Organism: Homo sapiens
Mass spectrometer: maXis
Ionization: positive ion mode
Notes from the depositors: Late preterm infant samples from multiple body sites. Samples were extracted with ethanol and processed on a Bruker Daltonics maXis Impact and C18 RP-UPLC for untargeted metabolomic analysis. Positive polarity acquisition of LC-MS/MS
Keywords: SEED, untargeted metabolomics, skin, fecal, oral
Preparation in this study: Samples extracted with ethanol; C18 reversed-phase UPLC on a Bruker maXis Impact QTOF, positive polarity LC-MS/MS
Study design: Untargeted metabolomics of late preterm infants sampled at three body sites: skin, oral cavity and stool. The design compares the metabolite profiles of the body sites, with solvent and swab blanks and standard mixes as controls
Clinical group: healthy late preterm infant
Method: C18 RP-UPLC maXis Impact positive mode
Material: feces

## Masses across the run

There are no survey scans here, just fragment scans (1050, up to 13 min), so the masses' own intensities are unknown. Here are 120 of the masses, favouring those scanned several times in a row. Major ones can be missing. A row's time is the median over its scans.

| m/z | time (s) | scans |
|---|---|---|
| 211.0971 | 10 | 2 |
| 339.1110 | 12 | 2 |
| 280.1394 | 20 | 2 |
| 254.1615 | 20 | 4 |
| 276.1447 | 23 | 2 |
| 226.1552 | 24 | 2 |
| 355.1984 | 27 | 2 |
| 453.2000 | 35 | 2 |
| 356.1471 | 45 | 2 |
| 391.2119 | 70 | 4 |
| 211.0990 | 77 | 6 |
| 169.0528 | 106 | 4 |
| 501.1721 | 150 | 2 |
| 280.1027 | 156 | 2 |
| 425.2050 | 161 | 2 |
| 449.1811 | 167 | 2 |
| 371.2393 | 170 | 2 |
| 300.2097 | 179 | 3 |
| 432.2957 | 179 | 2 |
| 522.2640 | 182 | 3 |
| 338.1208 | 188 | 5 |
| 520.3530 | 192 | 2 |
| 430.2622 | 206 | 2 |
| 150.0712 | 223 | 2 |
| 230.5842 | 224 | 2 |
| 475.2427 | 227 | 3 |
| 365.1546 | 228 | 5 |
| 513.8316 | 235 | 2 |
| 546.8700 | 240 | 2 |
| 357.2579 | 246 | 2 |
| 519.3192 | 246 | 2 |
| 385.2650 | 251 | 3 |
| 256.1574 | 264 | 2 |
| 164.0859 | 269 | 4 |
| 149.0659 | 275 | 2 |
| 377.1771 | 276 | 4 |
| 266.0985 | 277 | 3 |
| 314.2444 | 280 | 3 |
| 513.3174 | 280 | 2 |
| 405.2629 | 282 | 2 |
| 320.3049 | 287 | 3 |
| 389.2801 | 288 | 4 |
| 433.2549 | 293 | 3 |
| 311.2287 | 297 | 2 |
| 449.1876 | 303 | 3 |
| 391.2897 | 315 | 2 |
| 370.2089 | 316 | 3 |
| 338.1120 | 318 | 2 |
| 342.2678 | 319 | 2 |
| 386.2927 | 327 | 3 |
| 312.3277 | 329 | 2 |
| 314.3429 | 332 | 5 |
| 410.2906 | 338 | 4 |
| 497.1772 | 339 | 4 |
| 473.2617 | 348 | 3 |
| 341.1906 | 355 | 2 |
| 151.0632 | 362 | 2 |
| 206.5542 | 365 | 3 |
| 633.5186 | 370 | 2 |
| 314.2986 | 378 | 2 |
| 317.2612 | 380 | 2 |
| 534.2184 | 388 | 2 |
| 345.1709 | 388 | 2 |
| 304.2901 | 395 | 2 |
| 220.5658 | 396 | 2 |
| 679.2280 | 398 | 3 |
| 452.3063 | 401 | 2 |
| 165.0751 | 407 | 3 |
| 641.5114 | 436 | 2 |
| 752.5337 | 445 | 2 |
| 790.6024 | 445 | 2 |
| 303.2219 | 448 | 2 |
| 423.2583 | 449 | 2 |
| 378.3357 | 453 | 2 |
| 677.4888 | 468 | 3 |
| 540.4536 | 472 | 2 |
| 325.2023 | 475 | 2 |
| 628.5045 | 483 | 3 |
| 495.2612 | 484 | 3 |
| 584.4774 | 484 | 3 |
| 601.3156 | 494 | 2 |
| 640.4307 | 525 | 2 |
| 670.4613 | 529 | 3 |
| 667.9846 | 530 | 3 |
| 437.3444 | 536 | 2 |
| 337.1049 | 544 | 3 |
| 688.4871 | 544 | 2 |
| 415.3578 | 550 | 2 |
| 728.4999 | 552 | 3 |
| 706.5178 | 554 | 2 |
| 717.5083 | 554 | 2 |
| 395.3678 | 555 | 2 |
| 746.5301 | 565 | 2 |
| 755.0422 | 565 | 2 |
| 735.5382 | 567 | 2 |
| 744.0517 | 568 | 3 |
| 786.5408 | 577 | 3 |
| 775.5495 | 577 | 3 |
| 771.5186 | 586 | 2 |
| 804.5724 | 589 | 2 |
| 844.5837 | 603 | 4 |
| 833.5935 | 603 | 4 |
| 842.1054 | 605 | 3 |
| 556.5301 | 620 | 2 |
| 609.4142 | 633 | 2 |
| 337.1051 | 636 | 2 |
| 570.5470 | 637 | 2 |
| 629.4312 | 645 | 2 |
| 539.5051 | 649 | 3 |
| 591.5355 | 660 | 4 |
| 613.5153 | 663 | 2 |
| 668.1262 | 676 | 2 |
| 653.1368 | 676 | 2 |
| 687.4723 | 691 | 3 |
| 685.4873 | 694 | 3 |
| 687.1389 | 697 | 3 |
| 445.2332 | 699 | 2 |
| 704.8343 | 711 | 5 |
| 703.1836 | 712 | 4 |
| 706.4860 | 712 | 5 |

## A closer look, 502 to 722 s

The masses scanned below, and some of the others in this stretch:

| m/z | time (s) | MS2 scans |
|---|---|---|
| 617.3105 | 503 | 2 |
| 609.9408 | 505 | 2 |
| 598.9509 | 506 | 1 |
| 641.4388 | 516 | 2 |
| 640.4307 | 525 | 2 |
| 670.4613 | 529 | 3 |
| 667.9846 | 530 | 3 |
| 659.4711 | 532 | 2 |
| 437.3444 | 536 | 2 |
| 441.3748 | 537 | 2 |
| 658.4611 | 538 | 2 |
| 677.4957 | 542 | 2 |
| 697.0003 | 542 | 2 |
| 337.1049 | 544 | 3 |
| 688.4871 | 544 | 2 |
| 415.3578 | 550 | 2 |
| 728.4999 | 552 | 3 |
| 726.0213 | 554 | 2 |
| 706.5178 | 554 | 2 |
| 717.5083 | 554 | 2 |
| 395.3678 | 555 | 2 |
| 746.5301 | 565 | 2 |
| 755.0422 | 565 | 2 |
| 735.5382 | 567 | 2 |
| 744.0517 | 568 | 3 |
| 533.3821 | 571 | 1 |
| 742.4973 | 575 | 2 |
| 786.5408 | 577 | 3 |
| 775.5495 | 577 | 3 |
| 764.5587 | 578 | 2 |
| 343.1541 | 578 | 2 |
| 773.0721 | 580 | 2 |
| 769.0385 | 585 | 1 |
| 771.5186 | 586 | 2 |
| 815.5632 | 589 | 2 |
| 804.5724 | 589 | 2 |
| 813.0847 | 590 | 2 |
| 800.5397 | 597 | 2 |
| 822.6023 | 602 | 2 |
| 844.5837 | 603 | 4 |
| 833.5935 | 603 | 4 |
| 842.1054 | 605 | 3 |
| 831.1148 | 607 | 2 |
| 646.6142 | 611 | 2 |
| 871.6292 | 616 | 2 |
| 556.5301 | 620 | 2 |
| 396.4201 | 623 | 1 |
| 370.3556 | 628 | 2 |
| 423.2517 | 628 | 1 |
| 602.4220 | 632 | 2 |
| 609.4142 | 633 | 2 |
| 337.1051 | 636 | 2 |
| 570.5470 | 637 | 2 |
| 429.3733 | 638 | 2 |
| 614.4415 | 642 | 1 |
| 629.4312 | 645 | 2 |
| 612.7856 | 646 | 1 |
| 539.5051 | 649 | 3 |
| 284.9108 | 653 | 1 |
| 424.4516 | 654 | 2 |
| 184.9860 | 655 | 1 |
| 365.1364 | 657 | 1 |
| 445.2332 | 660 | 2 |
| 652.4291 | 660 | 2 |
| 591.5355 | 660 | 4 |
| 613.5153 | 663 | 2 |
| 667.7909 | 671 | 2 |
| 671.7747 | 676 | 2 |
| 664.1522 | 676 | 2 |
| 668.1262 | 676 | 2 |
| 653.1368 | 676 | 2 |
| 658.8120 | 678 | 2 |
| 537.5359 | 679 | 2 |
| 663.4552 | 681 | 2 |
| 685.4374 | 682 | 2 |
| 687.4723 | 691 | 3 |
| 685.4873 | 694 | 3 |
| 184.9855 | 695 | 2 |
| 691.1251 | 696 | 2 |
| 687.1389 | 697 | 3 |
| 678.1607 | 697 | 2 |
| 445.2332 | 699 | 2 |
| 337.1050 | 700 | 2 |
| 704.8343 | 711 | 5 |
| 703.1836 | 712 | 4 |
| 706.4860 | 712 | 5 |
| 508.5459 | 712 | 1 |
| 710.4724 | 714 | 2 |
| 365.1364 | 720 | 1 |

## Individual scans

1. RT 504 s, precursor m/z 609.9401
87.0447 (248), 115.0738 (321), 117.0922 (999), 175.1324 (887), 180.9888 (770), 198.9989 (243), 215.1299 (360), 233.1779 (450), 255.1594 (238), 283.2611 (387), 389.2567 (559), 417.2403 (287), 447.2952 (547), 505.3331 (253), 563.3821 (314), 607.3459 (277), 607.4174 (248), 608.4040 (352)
Low-mass fragments fit 87.0447 C4H7O2+.

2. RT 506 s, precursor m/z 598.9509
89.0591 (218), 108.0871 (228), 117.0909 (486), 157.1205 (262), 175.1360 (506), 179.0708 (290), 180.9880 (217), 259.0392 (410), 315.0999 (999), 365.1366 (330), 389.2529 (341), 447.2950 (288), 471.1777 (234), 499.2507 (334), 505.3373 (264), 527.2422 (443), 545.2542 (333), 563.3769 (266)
Low-mass fragments fit 89.0591 C4H9O2+. Commonly read as 89.0591 (polyethylene glycol unit), though other structures fit.

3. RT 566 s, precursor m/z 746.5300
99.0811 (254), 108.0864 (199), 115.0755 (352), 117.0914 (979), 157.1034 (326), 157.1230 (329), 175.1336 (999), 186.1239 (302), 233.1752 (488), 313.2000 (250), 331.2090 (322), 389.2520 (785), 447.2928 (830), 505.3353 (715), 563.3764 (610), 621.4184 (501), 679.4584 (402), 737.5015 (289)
Formula candidates: C40H77NO9P+ 0.14.

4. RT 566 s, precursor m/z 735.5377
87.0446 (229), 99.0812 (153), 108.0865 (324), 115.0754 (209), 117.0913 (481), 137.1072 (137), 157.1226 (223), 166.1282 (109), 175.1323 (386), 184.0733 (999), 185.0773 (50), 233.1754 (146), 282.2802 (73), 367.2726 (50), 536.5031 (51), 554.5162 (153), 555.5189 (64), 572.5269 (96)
Tentative composition C42H76N2O6P+. A better scan would help confirm this. Confidence 0.87.
Peaks: m/z 536.5031 C34H66NO3+; m/z 282.2802 C18H36NO+; m/z 184.0733 C5H15NO4P+; m/z 175.1323 C9H19O3+; m/z 157.1226 C9H17O2+; m/z 137.1072 C8H13N2+; m/z 117.0913 C6H13O2+; m/z 115.0754 C6H11O2+; m/z 99.0812 C6H11O+; m/z 87.0446 C4H7O2+

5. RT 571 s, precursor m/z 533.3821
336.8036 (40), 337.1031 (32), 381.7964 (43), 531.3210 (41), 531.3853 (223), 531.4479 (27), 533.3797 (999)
Tentative composition C30H54NaO6+. This ion alone may not settle the call.

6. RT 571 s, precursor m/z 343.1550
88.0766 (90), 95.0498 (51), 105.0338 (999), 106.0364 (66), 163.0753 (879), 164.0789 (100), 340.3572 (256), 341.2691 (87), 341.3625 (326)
Likely Di(propylene glycol) dibenzoate, CC(COCC(C)OC(=O)c1ccccc1)OC(=O)c1ccccc1 or a close isomer (C20H22O5, [M+H]+). A better scan would help confirm this. Confidence 0.87.
Peaks: m/z 163.0753 C10H11O2+; m/z 105.0338 C7H5O+; m/z 95.0498 C6H7O+
Possible structures for C20H22O5 [M+H]+ (probability): Di(propylene glycol) dibenzoate, CC(COCC(C)OC(=O)c1ccccc1)OC(=O)c1ccccc1, p=40%; 2-(2-benzoyloxypropoxy)propyl benzoate, CC(COC(=O)c1ccccc1)OCC(C)OC(=O)c1ccccc1, p=11%; 2-(1-benzoyloxypropan-2-yloxy)propyl benzoate, CC(COC(=O)c1ccccc1)OC(C)COC(=O)c1ccccc1, p=5%; 3-(3-benzoyloxypropoxy)propyl benzoate, O=C(OCCCOCCCOC(=O)c1ccccc1)c1ccccc1, p=5%; something else, p=39%

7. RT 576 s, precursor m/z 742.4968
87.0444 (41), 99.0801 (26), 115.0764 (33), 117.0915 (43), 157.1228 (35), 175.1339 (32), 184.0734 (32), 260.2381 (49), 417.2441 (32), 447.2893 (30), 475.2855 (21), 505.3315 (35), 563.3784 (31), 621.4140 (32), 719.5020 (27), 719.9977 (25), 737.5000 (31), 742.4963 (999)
Formula candidates: C40H73NO9P+ 0.09. Low-mass fragments fit 87.0444 C4H7O2+.

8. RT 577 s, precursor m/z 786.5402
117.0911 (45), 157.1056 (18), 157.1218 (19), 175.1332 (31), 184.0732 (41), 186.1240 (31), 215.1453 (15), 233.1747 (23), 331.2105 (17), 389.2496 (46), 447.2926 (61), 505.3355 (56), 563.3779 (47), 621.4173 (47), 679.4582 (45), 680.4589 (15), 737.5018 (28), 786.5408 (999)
Probably PC O-36:6, C44H78NO7P, as [M+Na]+. This ion alone may not settle the call. Confidence 0.75.
Peaks: m/z 786.5408 C44H78NNaO7P+ precursor; m/z 233.1747 C12H25O4+; m/z 215.1453 C15H19O+; m/z 186.1240 C11H17NNa+; m/z 175.1332 C9H19O3+; m/z 157.1218 C9H17O2+; m/z 117.0911 C6H13O2+

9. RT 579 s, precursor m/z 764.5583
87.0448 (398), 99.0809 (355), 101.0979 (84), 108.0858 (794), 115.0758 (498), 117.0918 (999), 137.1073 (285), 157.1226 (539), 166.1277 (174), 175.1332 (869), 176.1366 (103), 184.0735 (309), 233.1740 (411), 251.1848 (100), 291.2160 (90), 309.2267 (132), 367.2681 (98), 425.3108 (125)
Appears at about the same time as scan 8, and the two masses fit one molecule, C44H78NO7P, as [M+Na]+ there and [M+H]+ here. A weak lead: PC O-36:6, C44H78NO7P, [M+H]+. A better scan would help confirm this. Confidence 0.68.
Peaks: m/z 425.3108 C28H41O3+; m/z 233.1740 C12H25O4+; m/z 184.0735 C5H15NO4P+; m/z 175.1332 C9H19O3+; m/z 157.1226 C9H17O2+; m/z 117.0918 C6H13O2+; m/z 115.0758 C6H11O2+; m/z 101.0979 C6H13O+; m/z 99.0809 C6H11O+; m/z 87.0448 C4H7O2+

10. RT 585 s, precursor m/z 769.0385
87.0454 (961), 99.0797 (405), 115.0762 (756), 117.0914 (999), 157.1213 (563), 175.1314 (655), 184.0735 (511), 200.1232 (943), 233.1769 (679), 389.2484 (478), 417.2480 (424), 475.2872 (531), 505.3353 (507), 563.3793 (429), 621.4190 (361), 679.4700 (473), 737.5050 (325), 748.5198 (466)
Low-mass fragments fit 87.0454 C4H7O2+.

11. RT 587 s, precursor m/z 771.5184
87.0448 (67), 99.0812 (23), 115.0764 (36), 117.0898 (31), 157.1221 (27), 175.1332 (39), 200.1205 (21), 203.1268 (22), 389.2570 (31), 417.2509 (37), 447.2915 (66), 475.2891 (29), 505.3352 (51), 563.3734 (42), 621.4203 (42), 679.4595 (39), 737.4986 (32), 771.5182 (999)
Low-mass fragments fit 87.0448 C4H7O2+.

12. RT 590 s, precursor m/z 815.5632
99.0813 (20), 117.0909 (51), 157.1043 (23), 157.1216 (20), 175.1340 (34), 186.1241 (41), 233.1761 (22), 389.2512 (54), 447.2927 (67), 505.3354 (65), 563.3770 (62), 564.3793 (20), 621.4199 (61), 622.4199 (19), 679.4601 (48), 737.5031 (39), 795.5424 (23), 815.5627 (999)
Tentative composition C46H81NaO8P+. This ion alone may not settle the call.

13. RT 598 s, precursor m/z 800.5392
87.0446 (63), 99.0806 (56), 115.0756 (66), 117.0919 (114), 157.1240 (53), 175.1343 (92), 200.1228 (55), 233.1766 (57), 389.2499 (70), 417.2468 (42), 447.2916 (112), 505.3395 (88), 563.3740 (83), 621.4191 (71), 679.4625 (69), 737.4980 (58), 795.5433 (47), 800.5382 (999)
Low-mass fragments fit 87.0446 C4H7O2+.

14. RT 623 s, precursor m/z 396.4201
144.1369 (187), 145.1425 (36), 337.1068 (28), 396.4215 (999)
Tentative composition C26H54NO+. Confidence 0.82. Class: Fatty Acyls.
Peaks: m/z 396.4215 C26H54NO+ precursor; m/z 144.1369 C8H18NO+
Possible structures for C26H53NO [M+H]+ (probability): N-octadecyloctanamide, CCCCCCCCCCCCCCCCCCNC(=O)CCCCCCC, p=20%; CCCCCCCCCCCCCCCCCCNC(=O)C(CCC)CCC (in silico), p=5%; something else, p=75%

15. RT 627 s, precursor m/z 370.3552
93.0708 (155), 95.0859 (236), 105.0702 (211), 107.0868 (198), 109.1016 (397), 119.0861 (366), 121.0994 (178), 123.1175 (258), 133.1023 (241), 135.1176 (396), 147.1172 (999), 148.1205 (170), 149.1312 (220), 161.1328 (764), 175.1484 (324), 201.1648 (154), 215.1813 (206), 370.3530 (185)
C27H45+; most likely C27H48O2 as [M+H-2H2O]+. No structure assigned. Confidence 0.71. Class: Steroids and steroid derivatives. What was isolated is the M+1 isotope of that ion.

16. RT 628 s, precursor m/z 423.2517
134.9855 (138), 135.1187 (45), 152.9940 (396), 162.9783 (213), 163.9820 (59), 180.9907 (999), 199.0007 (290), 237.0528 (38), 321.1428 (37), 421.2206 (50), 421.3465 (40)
C20H40O7P+; most likely C20H39O7P as [M+H]+. No structure assigned. A better scan would help confirm this. Confidence 0.80.
Peaks: m/z 180.9907 C4H6O6P+; m/z 162.9783 C4H4O5P+; m/z 152.9940 C3H6O5P+; m/z 135.1187 C10H15+; m/z 134.9855 C3H4O4P+
Possible structures for C20H39O7P [M+H]+ (probability): dibutyl 2-dibutoxyphosphorylbutanedioate, CCCCOC(=O)CC(C(=O)OCCCC)P(=O)(OCCCC)OCCCC, p=26%; (1,4-dioctoxy-1,4-dioxobutan-2-yl)phosphonic acid, CCCCCCCCOC(=O)CC(C(=O)OCCCCCCCC)P(=O)(O)O, p=10%; something else, p=64%

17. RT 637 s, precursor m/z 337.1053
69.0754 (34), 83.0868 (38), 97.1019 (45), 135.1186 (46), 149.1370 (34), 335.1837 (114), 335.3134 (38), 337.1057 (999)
Tentative composition C18H18NaO5+. This ion alone may not settle the call.

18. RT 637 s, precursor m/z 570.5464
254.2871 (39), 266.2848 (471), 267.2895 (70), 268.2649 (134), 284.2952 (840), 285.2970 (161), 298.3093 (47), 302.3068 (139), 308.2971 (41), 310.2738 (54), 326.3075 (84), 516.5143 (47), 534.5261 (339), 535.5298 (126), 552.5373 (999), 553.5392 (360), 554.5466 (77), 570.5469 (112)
A weak lead: Cer 35:0;O3, C35H71NO4, [M+H]+. Confidence 0.52.
Peaks: m/z 570.5469 C35H72NO4+ precursor; m/z 552.5373 C35H70NO3+; m/z 534.5261 C35H68NO2+; m/z 516.5143 C35H66NO+; m/z 326.3075 C20H40NO2+; m/z 310.2738 C19H36NO2+; m/z 308.2971 C20H38NO+; m/z 302.3068 C18H40NO2+; m/z 298.3093 C19H40NO+; m/z 284.2952 C18H38NO+; m/z 268.2649 C17H34NO+; m/z 266.2848 C18H36N+

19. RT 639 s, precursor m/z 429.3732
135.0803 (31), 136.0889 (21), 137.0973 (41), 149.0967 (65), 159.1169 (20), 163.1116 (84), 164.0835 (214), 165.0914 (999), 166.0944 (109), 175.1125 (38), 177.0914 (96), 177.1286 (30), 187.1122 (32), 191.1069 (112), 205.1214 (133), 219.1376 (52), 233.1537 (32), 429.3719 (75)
C29H49O2+; most likely C29H48O2 as [M+H]+. No structure assigned. Confidence 0.74. Class: Prenol lipids.
Peaks: m/z 429.3719 C29H49O2+ precursor; m/z 219.1376 C14H19O2+; m/z 205.1214 C13H17O2+; m/z 191.1069 C12H15O2+; m/z 177.0914 C11H13O2+; m/z 165.0914 C10H13O2+; m/z 163.1116 C11H15O+; m/z 149.0967 C10H13O+; m/z 137.0973 C9H13O+

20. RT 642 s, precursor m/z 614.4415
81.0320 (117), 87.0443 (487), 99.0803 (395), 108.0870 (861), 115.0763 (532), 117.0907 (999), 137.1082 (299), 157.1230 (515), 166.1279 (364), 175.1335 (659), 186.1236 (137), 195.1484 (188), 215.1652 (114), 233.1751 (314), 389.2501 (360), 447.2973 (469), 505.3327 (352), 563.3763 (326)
Low-mass fragments fit 137.1082 C8H13N2+, 87.0443 C4H7O2+.

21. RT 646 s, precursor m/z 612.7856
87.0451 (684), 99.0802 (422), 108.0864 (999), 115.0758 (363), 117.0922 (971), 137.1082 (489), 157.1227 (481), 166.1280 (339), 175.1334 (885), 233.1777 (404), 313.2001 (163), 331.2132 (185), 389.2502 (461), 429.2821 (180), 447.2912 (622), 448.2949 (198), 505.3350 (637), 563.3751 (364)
Low-mass fragments fit 137.1082 C8H13N2+, 87.0451 C4H7O2+.

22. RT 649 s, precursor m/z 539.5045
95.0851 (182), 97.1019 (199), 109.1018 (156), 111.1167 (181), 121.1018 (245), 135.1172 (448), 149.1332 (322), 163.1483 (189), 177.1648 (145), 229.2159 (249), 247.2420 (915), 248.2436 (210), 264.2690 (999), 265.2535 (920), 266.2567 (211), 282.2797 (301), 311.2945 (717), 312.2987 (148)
Tentative composition C34H67O4+. A better scan would help confirm this. Confidence 0.86.
Peaks: m/z 311.2945 C20H39O2+; m/z 265.2535 C18H33O+; m/z 247.2420 C18H31+; m/z 229.2159 C14H29O2+; m/z 177.1648 C13H21+; m/z 163.1483 C12H19+; m/z 149.1332 C11H17+; m/z 135.1172 C10H15+; m/z 121.1018 C9H13+; m/z 111.1167 C8H15+; m/z 109.1018 C8H13+; m/z 97.1019 C7H13+; m/z 95.0851 C7H11+

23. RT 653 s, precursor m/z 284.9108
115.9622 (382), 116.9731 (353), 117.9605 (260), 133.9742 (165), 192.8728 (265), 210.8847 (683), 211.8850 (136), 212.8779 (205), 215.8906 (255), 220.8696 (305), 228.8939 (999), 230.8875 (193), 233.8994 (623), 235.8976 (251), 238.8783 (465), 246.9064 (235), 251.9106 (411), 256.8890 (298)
Likely inorganic or metal-containing ion. Confidence 0.80.

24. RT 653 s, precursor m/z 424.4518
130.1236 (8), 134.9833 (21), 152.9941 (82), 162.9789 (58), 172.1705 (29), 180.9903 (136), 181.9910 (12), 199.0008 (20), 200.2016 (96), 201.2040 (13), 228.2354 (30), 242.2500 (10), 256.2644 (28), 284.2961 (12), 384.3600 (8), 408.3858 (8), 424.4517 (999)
Ion formula C28H58NO+; adduct and structure open. A better scan would help confirm this.

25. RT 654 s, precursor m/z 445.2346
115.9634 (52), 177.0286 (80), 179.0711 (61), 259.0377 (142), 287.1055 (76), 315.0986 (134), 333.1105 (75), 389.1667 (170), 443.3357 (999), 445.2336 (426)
Tentative composition C20H39NaO7P+.

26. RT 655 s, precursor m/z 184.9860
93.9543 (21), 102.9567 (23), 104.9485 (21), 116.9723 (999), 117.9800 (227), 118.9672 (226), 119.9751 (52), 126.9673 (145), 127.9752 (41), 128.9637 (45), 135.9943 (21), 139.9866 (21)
Likely inorganic or metal-containing ion. Confidence 0.80.

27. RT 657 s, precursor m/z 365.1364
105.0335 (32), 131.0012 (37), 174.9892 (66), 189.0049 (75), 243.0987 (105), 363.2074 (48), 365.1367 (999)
Tentative composition C20H22NaO5+. A better scan would help confirm this.

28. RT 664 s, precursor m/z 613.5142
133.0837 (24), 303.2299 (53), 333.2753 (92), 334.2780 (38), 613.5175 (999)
C38H70NaO4+; most likely C38H70O4 as [M+Na]+. No structure assigned. Confidence 0.91. Class: Fatty Acyls. A better scan would help confirm this.
Peaks: m/z 613.5175 C38H70NaO4+ precursor; m/z 333.2753 C20H38NaO2+
Possible structures for C38H70O4 [M+Na]+ (probability): CCCCCCCCC=CCCCCCCCCCC(=O)OC(CC=CCCCCCCCC(=O)O)CCCCCC, p=13%; FAHFA 38:2, CCCCCCCCC=CCCCCCCCCCC(=O)OC(C=CCCCCCCCC)CCCCCCC(=O)O, p=8%; 9-[(9Z,12Z)-octadeca-9,12-dienoyl]oxyicosanoic acid, CCCCCC=CCC=CCCCCCCCC(=O)OC(CCCCCCCCCCC)CCCCCCCC(=O)O, p=7%; 14-[(9Z,12Z)-octadeca-9,12-dienoyl]oxyicosanoic acid, CCCCCC=CCC=CCCCCCCCC(=O)OC(CCCCCC)CCCCCCCCCCCCC(=O)O, p=6%; 10-[(9Z,12Z)-octadeca-9,12-dienoyl]oxyicosanoic acid, CCCCCC=CCC=CCCCCCCCC(=O)OC(CCCCCCCCCC)CCCCCCCCC(=O)O, p=5%; something else, p=61%

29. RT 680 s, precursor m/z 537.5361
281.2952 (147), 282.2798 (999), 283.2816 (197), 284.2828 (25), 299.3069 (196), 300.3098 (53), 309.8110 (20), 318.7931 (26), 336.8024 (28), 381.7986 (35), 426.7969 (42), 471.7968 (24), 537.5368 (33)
Tentatively N-[2-(hexadecanoylamino)ethyl]hexadecanamide, CCCCCCCCCCCCCCCC(=O)NCCNC(=O)CCCCCCCCCCCCCCC or a related isomer (C34H68N2O2, [M+H]+). Confidence 0.66. Class: Fatty Acyls.
Peaks: m/z 537.5368 C34H69N2O2+ precursor; m/z 299.3069 C18H39N2O+; m/z 282.2798 C18H36NO+; m/z 281.2952 C18H37N2+

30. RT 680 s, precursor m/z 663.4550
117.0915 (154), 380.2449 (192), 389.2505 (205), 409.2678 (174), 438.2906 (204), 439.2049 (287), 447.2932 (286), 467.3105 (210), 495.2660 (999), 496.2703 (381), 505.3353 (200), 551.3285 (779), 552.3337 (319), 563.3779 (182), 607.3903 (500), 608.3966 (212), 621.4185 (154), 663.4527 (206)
Likely Tris(2,4-di-tert-butylphenyl)phosphate, CC(C)(C)c1ccc(OP(=O)(Oc2ccc(C(C)(C)C)cc2C(C)(C)C)Oc2ccc(C(C)(C)C)cc2C(C)(C)C)c(C(C)(C)C)c1 (C42H63O4P, [M+H]+). Confidence 0.79.
Peaks: m/z 663.4527 C42H64O4P+ precursor; m/z 607.3903 C38H56O4P+; m/z 551.3285 C34H48O4P+; m/z 495.2660 C30H40O4P+; m/z 439.2049 C26H32O4P+
Possible structures for C42H63O4P [M+H]+ (probability): Tris(2,4-di-tert-butylphenyl)phosphate, CC(C)(C)c1ccc(OP(=O)(Oc2ccc(C(C)(C)C)cc2C(C)(C)C)Oc2ccc(C(C)(C)C)cc2C(C)(C)C)c(C(C)(C)C)c1, p=79%; something else, p=21%

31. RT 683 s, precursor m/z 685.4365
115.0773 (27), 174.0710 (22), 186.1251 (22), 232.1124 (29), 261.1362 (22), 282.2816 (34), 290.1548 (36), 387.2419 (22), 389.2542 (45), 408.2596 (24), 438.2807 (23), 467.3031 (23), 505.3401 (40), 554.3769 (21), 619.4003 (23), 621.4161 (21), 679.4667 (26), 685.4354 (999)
Elutes with scan 30, and together they fit one molecule, C42H63O4P, as [M+H]+ there and [M+Na]+ here. So this ion is probably C42H63NaO4P+.

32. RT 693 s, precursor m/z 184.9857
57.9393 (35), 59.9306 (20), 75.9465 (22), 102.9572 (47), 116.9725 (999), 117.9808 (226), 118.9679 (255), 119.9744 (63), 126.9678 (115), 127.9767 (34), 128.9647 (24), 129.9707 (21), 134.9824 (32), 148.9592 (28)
Likely inorganic or metal-containing ion. Confidence 0.80.

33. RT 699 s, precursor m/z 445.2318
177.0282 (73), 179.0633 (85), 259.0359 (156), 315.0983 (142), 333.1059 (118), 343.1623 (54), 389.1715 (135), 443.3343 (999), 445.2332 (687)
Tentative composition C20H39NaO7P+.

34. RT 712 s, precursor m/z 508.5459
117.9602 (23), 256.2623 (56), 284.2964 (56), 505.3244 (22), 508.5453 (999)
C34H70NO+; most likely C34H69NO as [M+H]+. No structure assigned. Confidence 0.77.
Peaks: m/z 508.5453 C34H70NO+ precursor; m/z 284.2964 C18H38NO+; m/z 256.2623 C16H34NO+
Possible structures for C34H69NO [M+H]+ (probability): N-octadecylhexadecanamide, CCCCCCCCCCCCCCCCCCNC(=O)CCCCCCCCCCCCCCC, p=17%; N-hexadecyloctadecanamide, CCCCCCCCCCCCCCCCCC(=O)NCCCCCCCCCCCCCCCC, p=7%; something else, p=76%

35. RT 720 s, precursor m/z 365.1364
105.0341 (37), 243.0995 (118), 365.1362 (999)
Tentative composition C20H22NaO5+. Confidence 0.63.
Peaks: m/z 365.1362 C20H22NaO5+ precursor; m/z 105.0341 C7H5O+
Possible structures for C20H22O5 [M+Na]+ (probability): Di(propylene glycol) dibenzoate, CC(COCC(C)OC(=O)c1ccccc1)OC(=O)c1ccccc1, p=29%; 2-(2-benzoyloxypropoxy)propyl benzoate, CC(COC(=O)c1ccccc1)OCC(C)OC(=O)c1ccccc1, p=9%; 3-(3-benzoyloxypropoxy)propyl benzoate, O=C(OCCCOCCCOC(=O)c1ccccc1)c1ccccc1, p=6%; [2-(benzoyloxymethyl)-2-(hydroxymethyl)butyl] benzoate, CCC(CO)(COC(=O)c1ccccc1)COC(=O)c1ccccc1, p=5%; something else, p=51%

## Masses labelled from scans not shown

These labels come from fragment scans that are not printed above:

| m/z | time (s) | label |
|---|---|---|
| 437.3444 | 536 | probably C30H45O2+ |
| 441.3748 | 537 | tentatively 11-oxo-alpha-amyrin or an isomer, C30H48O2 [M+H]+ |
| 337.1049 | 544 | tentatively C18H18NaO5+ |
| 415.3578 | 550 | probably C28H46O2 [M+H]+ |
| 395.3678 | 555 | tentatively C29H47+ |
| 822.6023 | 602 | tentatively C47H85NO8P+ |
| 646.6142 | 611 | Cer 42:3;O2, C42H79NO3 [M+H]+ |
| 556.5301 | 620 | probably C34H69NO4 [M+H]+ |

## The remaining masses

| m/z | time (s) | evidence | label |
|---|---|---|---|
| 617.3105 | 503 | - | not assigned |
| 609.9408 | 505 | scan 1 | not assigned |
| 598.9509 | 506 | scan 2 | not assigned |
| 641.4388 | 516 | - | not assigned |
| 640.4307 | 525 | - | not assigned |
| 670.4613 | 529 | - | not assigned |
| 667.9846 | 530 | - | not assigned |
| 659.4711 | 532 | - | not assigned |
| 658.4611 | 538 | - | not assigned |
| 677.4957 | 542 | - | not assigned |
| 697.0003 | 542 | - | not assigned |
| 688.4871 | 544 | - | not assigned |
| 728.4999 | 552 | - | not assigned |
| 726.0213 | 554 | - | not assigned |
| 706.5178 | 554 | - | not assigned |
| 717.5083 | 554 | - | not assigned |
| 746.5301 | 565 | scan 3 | not assigned |
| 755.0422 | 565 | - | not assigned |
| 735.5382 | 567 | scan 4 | tentatively C42H76N2O6P+ |
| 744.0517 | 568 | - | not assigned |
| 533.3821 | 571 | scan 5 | tentatively C30H54NaO6+ |
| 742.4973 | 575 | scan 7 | not assigned |
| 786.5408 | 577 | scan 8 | likely PC O-36:6, C44H78NO7P [M+Na]+ |
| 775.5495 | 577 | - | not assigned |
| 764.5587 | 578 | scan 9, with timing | probably [M+H]+ of the molecule that gives 786.5408 (likely PC O-36:6) |
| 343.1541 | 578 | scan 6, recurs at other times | likely Di(propylene glycol) dibenzoate or an isomer, C20H22O5 [M+H]+, usually a lab contaminant (perhaps background, or a peak's tail) |
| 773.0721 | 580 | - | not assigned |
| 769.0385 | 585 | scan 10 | not assigned |
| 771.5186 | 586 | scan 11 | not assigned |
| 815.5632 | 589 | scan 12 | tentatively C46H81NaO8P+ |
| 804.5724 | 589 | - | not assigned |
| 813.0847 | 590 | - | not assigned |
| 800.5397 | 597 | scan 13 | not assigned |
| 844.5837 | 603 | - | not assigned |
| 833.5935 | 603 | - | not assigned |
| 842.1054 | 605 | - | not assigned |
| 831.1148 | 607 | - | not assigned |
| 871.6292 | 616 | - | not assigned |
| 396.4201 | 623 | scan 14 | tentatively C26H54NO+ |
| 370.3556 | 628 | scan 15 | perhaps an isotope peak of C27H45+ |
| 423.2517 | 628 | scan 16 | probably C20H39O7P [M+H]+ |
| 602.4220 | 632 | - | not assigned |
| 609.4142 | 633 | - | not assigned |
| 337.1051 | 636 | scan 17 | tentatively C18H18NaO5+ |
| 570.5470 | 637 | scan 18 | tentatively Cer 35:0;O3, C35H71NO4 [M+H]+ |
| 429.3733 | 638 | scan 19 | probably C29H48O2 [M+H]+ |
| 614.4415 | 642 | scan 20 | not assigned |
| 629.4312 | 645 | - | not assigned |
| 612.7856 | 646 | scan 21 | not assigned |
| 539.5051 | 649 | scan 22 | tentatively C34H67O4+ |
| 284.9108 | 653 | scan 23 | probably an inorganic or metal-containing ion |
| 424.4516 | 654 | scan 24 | probably C28H58NO+ |
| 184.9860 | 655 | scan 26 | probably an inorganic or metal-containing ion |
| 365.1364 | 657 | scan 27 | tentatively C20H22NaO5+ |
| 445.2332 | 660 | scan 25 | tentatively C20H39NaO7P+ |
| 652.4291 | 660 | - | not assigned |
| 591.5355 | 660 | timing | probably [M+H]+ of the molecule that gives 613.5153 (C38H70O4) |
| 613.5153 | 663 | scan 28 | probably C38H70O4 [M+Na]+ |
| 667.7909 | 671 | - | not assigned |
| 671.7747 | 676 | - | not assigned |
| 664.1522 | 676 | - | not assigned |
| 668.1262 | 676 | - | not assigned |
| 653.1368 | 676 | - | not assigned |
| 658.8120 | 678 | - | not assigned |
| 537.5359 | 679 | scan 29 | tentatively N-[2-(hexadecanoylamino)ethyl]hexadecanamide or an isomer, C34H68N2O2 [M+H]+, usually a lab contaminant |
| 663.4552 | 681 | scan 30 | likely Tris(2,4-di-tert-butylphenyl)phosphate, C42H63O4P [M+H]+, usually a lab contaminant |
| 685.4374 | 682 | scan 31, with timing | probably [M+Na]+ of the molecule that gives 663.4552 (likely Tris(2,4-di-tert-butylphenyl)phosphate), usually a lab contaminant |
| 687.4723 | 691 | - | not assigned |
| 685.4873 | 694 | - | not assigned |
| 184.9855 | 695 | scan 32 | probably an inorganic or metal-containing ion |
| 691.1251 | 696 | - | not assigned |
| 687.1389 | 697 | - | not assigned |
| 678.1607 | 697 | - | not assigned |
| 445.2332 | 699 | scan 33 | tentatively C20H39NaO7P+ |
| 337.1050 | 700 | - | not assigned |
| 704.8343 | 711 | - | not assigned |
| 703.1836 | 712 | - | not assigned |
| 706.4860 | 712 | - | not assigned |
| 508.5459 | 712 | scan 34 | probably C34H69NO [M+H]+ |
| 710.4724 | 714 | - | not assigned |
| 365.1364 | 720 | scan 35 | tentatively C20H22NaO5+ |

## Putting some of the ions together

- At 577 s, 2 masses probably come from one molecule, likely PC O-36:6 (C44H78NO7P): 786.5408 [M+Na]+ and 764.5587 [M+H]+.
- At 663 s, 2 masses probably come from one molecule, C38H70O4: 613.5153 [M+Na]+ and 591.5355 [M+H]+.
- At 681 s, 2 masses probably come from one molecule, likely Tris(2,4-di-tert-butylphenyl)phosphate (C42H63O4P), usually a lab contaminant: 663.4552 [M+H]+ and 685.4374 [M+Na]+.